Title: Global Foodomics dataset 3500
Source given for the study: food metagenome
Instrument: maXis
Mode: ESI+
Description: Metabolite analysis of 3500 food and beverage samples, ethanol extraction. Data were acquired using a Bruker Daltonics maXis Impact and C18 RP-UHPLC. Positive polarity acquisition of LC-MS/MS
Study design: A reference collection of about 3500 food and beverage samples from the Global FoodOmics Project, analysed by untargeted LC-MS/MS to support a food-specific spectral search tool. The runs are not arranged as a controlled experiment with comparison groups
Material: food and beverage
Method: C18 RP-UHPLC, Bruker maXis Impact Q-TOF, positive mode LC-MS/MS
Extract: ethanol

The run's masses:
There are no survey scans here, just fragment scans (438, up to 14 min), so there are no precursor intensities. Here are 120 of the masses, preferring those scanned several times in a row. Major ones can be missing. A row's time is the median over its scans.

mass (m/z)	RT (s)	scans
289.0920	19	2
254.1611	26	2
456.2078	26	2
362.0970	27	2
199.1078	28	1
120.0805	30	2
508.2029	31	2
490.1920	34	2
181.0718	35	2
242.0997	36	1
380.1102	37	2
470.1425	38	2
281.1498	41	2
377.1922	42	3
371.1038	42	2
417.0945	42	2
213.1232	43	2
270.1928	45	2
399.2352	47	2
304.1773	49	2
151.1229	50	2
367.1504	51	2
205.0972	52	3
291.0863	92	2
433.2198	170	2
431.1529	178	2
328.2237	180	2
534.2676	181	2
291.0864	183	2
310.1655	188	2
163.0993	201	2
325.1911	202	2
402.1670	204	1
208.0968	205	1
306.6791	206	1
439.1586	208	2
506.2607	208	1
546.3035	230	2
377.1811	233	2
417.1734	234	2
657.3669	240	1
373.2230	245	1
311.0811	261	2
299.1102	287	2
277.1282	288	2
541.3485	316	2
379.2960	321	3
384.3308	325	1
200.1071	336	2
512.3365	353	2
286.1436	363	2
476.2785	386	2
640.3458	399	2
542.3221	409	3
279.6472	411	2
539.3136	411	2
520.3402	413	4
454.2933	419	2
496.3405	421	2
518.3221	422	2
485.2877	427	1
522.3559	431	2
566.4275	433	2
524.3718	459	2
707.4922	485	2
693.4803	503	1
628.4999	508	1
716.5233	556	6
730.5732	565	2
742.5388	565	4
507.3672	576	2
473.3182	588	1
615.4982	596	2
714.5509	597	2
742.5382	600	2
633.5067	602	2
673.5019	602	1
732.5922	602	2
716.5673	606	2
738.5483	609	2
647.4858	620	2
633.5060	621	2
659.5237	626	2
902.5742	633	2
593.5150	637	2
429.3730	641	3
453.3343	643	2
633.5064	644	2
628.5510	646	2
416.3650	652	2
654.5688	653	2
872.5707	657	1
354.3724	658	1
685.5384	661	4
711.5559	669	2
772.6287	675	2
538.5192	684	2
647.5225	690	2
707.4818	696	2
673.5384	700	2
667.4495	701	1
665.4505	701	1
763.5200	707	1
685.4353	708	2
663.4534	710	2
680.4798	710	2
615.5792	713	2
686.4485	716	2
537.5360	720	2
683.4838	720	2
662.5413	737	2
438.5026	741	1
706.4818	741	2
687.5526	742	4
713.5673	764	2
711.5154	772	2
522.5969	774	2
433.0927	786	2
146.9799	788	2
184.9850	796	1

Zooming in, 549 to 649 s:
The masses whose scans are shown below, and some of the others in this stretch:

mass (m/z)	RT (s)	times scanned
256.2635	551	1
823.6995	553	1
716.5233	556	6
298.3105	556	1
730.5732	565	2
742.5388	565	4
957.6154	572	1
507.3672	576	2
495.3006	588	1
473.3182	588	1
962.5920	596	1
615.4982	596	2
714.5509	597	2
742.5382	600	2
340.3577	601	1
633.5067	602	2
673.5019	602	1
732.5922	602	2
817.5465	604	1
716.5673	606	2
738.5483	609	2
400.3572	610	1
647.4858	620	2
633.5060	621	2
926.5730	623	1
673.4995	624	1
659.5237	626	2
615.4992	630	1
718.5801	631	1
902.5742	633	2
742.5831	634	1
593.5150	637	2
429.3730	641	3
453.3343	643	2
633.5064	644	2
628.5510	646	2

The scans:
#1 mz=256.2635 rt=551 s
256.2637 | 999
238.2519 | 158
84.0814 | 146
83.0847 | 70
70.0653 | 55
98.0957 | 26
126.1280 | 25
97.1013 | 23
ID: Likely formula C16H33NO ([M+H]+, ion C16H34NO+).
Annotated peaks:
70.0653 C4H8N+
83.0847 C6H11+
84.0814 C5H10N+
97.1013 C7H13+
98.0957 C6H12N+
126.1280 C8H16N+
238.2519 C16H32N+ (H2O lost)
256.2637 C16H34NO+ precursor

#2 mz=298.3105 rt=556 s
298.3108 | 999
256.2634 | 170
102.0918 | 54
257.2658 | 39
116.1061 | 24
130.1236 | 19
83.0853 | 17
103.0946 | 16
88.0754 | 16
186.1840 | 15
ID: Tentatively N-ethylheptadecanamide, CCCCCCCCCCCCCCCCC(=O)NCC or a related isomer (C19H39NO, [M+H]+). Likely class: Fatty Acyls.
Annotated peaks:
83.0853 C6H11+
88.0754 C4H10NO+
102.0918 C5H12NO+
116.1061 C6H14NO+
186.1840 C11H24NO+
256.2634 C16H34NO+ (C3H6 lost)
298.3108 C19H40NO+ precursor

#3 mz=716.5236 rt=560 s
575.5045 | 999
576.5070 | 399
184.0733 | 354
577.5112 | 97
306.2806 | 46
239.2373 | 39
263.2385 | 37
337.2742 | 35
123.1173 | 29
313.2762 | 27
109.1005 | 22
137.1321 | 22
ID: Ion formula C39H75NO8P+; adduct and structure open. Likely class: Glycerophospholipids.
Annotated peaks:
184.0733 C5H15NO4P+
575.5045 C37H67O4+

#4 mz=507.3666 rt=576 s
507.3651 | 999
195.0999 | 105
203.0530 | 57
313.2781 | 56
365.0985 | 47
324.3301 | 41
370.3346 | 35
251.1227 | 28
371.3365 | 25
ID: Ion formula C28H52NaO6+; adduct and structure open. A better scan would help confirm this.

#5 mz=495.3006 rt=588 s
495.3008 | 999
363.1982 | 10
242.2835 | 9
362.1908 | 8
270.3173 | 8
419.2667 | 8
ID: Tentative composition C33H39N2O2+. A better scan would help confirm this.

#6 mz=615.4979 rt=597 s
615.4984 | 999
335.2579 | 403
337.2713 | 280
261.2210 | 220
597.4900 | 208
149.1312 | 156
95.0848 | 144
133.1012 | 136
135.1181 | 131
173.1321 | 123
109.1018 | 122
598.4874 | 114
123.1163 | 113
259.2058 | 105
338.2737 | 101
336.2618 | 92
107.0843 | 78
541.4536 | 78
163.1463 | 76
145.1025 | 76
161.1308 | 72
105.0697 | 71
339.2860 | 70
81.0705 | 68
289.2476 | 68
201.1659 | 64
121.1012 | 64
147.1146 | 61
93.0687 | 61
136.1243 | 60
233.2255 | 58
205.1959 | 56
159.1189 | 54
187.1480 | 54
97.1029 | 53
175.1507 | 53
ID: Ion formula C39H67O5+; adduct and structure open. A better scan would help confirm this.

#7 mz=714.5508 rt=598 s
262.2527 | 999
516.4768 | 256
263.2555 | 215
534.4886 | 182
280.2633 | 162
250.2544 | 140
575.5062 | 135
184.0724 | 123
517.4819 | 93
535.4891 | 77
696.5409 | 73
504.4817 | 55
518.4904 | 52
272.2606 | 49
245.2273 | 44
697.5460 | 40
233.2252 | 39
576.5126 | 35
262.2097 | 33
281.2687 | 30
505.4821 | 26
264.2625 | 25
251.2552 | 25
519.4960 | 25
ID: A weak lead: HexCer 34:2;O3, C40H75NO9, [M+H]+.
Annotated peaks:
262.2527 C18H32N+
280.2633 C18H34NO+
516.4768 C34H62NO2+
518.4904 C34H64NO2+
534.4886 C34H64NO3+
696.5409 C40H74NO8+ (H2O lost)

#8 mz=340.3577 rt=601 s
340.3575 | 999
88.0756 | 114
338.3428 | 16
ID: Likely formula C22H45NO ([M+H]+, ion C22H46NO+).
Annotated peaks:
88.0756 C4H10NO+
340.3575 C22H46NO+ precursor
Possible structures for C22H45NO [M+H]+ (probability):
11% N-octadecylbutanamide, CCCCCCCCCCCCCCCCCCNC(=O)CCC
6% 4-octadecylmorpholine, CCCCCCCCCCCCCCCCCCN1CCOCC1
3% 2-methyl-N-octadecylpropanamide, CCCCCCCCCCCCCCCCCCNC(=O)C(C)C
80% other

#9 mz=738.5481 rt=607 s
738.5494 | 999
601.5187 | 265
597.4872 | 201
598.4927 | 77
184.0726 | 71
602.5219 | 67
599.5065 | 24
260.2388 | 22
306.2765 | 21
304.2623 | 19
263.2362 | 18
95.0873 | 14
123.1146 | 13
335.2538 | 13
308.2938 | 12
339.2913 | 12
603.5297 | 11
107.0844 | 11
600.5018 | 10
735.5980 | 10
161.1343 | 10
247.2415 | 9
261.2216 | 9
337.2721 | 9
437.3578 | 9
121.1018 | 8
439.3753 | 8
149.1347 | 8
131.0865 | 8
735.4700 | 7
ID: A weak lead: HexCer 34:1;O3, C40H77NO9, [M+Na]+. Another ion of the same compound would help confirm this.
Annotated peaks:
107.0844 C8H11+
263.2362 C18H31O+
304.2623 C20H34NO+
306.2765 C18H37NNaO+
308.2938 C20H38NO+
335.2538 C19H36NaO3+
597.4872 C39H65O4+
601.5187 C39H69O4+
603.5297 C37H72NaO4+
738.5494 C40H77NNaO9+ precursor

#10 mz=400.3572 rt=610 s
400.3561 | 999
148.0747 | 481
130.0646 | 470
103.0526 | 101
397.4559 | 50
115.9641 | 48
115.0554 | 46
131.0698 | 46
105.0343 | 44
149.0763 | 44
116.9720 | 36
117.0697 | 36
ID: Low-mass fragments fit 130.0646 C9H8N+, 117.0697 C9H9+. Commonly read as 130.0646 (indole methylene), though other structures fit. No formula scored well. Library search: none.

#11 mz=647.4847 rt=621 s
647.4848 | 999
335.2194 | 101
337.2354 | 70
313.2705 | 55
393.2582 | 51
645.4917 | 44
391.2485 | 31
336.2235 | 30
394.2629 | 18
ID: Tentative composition C37H68NaO7+. A better scan would help confirm this.

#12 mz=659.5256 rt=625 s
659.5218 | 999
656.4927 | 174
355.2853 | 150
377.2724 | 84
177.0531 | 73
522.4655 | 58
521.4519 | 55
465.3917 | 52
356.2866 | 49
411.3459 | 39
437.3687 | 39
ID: Tentative composition C39H72NaO6+. A better scan would help confirm this.

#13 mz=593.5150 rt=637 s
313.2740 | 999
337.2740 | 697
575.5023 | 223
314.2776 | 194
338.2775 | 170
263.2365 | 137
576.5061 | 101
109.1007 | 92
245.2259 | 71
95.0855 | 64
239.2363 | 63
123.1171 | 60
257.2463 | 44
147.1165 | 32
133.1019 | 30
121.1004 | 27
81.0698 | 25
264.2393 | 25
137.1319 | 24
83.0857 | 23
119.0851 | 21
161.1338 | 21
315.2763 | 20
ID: Tentative composition C37H69O5+.
Annotated peaks:
95.0855 C7H11+
109.1007 C8H13+
123.1171 C9H15+
239.2363 C16H31O+
245.2259 C18H29+
257.2463 C16H33O2+
263.2365 C18H31O+
313.2740 C19H37O3+
337.2740 C21H37O3+
575.5023 C37H67O4+ (H2O lost)

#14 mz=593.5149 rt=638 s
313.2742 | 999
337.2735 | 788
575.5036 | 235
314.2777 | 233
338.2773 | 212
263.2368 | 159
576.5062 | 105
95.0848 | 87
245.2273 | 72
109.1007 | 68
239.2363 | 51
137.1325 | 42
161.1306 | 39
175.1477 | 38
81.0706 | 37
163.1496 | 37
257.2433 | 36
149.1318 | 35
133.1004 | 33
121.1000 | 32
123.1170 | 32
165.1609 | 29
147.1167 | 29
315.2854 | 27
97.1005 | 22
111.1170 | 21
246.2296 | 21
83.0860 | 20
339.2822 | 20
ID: Tentative composition C37H69O5+.
Annotated peaks:
95.0848 C7H11+
109.1007 C8H13+
137.1325 C10H17+
239.2363 C16H31O+
263.2368 C18H31O+
313.2742 C19H37O3+
337.2735 C21H37O3+
575.5036 C37H67O4+ (H2O lost)

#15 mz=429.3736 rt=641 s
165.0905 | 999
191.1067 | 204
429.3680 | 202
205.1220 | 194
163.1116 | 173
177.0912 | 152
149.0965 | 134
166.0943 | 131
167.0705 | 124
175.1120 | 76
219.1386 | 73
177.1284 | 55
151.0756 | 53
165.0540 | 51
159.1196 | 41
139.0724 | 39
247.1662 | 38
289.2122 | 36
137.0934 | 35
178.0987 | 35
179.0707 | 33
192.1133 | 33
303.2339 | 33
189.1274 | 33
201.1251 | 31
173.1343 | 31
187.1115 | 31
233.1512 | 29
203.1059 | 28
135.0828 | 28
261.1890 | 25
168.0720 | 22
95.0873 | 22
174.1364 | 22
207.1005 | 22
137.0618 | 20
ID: Likely formula C29H48O2 ([M+H]+, ion C29H49O2+). Likely class: Prenol lipids.
Annotated peaks:
149.0965 C10H13O+
151.0756 C9H11O2+
163.1116 C11H15O+
165.0905 C10H13O2+
175.1120 C12H15O+
177.0912 C11H13O2+
191.1067 C12H15O2+
205.1220 C13H17O2+
429.3680 C29H49O2+ precursor

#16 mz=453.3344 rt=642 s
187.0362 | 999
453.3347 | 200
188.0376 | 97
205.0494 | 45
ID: Tentative composition C28H46NaO3+.
Annotated peaks:
187.0362 C9H8NaO3+
453.3347 C28H46NaO3+ precursor
Possible structures for C28H46O3 [M+Na]+ (probability):
11% Cc1c(O)cc2c(c1C=O)OC(C)(CCCC(C)CCCC(C)CCCC(C)C)CC2
10% Cc1cc(O)c(C=O)c2c1OC(C)(CCCC(C)CCCC(C)CCCC(C)C)CC2
6% CC(=O)c1c(O)ccc2c1OC(C)(CCCC(C)CCCC(C)CCCC(C)C)CC2
4% CC(=O)c1cc2c(cc1O)OC(C)(CCCC(C)CCCC(C)CCCC(C)C)CC2
69% other

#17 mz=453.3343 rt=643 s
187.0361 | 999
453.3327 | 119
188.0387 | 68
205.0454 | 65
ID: Tentative composition C28H46NaO3+.
Annotated peaks:
187.0361 C9H8NaO3+
453.3327 C28H46NaO3+ precursor
Possible structures for C28H46O3 [M+Na]+ (probability):
11% Cc1c(O)cc2c(c1C=O)OC(C)(CCCC(C)CCCC(C)CCCC(C)C)CC2
10% Cc1cc(O)c(C=O)c2c1OC(C)(CCCC(C)CCCC(C)CCCC(C)C)CC2
6% CC(=O)c1c(O)ccc2c1OC(C)(CCCC(C)CCCC(C)CCCC(C)C)CC2
4% CC(=O)c1cc2c(cc1O)OC(C)(CCCC(C)CCCC(C)CCCC(C)C)CC2
69% other

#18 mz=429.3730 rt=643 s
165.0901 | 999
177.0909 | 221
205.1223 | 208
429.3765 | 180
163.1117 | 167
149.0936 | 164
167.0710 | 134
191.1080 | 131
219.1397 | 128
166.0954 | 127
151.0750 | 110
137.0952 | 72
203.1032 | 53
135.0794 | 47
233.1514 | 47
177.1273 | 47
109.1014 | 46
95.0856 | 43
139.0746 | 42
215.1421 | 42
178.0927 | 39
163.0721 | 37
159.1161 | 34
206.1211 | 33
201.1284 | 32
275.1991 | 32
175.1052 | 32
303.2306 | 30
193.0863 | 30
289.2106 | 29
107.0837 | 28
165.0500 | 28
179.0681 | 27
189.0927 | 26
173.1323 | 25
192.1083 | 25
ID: Likely formula C29H48O2 ([M+H]+, ion C29H49O2+). Likely class: Prenol lipids.
Annotated peaks:
95.0856 C7H11+
109.1014 C8H13+
135.0794 C9H11O+
137.0952 C9H13O+
139.0746 C8H11O2+
151.0750 C9H11O2+
163.1117 C11H15O+
165.0901 C10H13O2+
177.0909 C11H13O2+
177.1273 C12H17O+
205.1223 C13H17O2+
215.1421 C15H19O+
429.3765 C29H49O2+ precursor

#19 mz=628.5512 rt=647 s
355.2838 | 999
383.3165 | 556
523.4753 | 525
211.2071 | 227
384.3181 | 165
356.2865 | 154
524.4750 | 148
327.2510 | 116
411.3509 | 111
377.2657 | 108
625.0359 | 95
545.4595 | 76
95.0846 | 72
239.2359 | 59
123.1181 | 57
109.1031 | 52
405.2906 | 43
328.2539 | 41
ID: Ion formula C37H74NO6+; adduct and structure open.

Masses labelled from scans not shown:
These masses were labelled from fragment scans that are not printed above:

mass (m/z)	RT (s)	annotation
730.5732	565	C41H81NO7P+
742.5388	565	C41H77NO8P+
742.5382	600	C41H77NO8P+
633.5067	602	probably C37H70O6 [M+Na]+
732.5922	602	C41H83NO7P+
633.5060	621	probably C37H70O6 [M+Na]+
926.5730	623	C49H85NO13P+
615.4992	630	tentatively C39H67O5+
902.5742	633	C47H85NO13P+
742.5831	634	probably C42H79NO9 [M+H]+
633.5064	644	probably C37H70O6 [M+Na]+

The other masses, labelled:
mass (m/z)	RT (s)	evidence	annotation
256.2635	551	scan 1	probably C16H33NO [M+H]+
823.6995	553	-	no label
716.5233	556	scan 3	C39H75NO8P+
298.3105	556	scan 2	tentatively N-ethylheptadecanamide or an isomer, C19H39NO [M+H]+, usually a lab contaminant
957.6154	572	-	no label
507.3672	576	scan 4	probably C28H52NaO6+
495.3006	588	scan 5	tentatively C33H39N2O2+
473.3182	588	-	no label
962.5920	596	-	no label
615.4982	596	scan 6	probably C39H67O5+
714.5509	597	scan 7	tentatively HexCer 34:2;O3, C40H75NO9 [M+H]+
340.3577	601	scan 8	probably C22H45NO [M+H]+
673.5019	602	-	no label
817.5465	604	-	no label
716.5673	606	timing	probably [M+H]+ of the molecule that gives 738.5483 (tentatively HexCer 34:1;O3)
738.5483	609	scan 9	tentatively HexCer 34:1;O3, C40H77NO9 [M+Na]+
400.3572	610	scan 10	no label
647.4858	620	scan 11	tentatively C37H68NaO7+
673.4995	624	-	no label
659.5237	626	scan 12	tentatively C39H72NaO6+
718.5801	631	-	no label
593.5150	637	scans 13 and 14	tentatively C37H69O5+
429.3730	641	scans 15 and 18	probably C29H48O2 [M+H]+
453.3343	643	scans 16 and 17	tentatively C28H46NaO3+
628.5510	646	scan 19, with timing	probably [M+NH4]+ of the molecule that gives 633.5064 (C37H70O6)

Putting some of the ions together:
- At 609 s, 2 masses probably come from one molecule, tentatively HexCer 34:1;O3 (C40H77NO9): 738.5483 [M+Na]+ and 716.5673 [M+H]+.
- At 644 s, 2 masses probably come from one molecule, C37H70O6: 633.5064 [M+Na]+ and 628.5510 [M+NH4]+.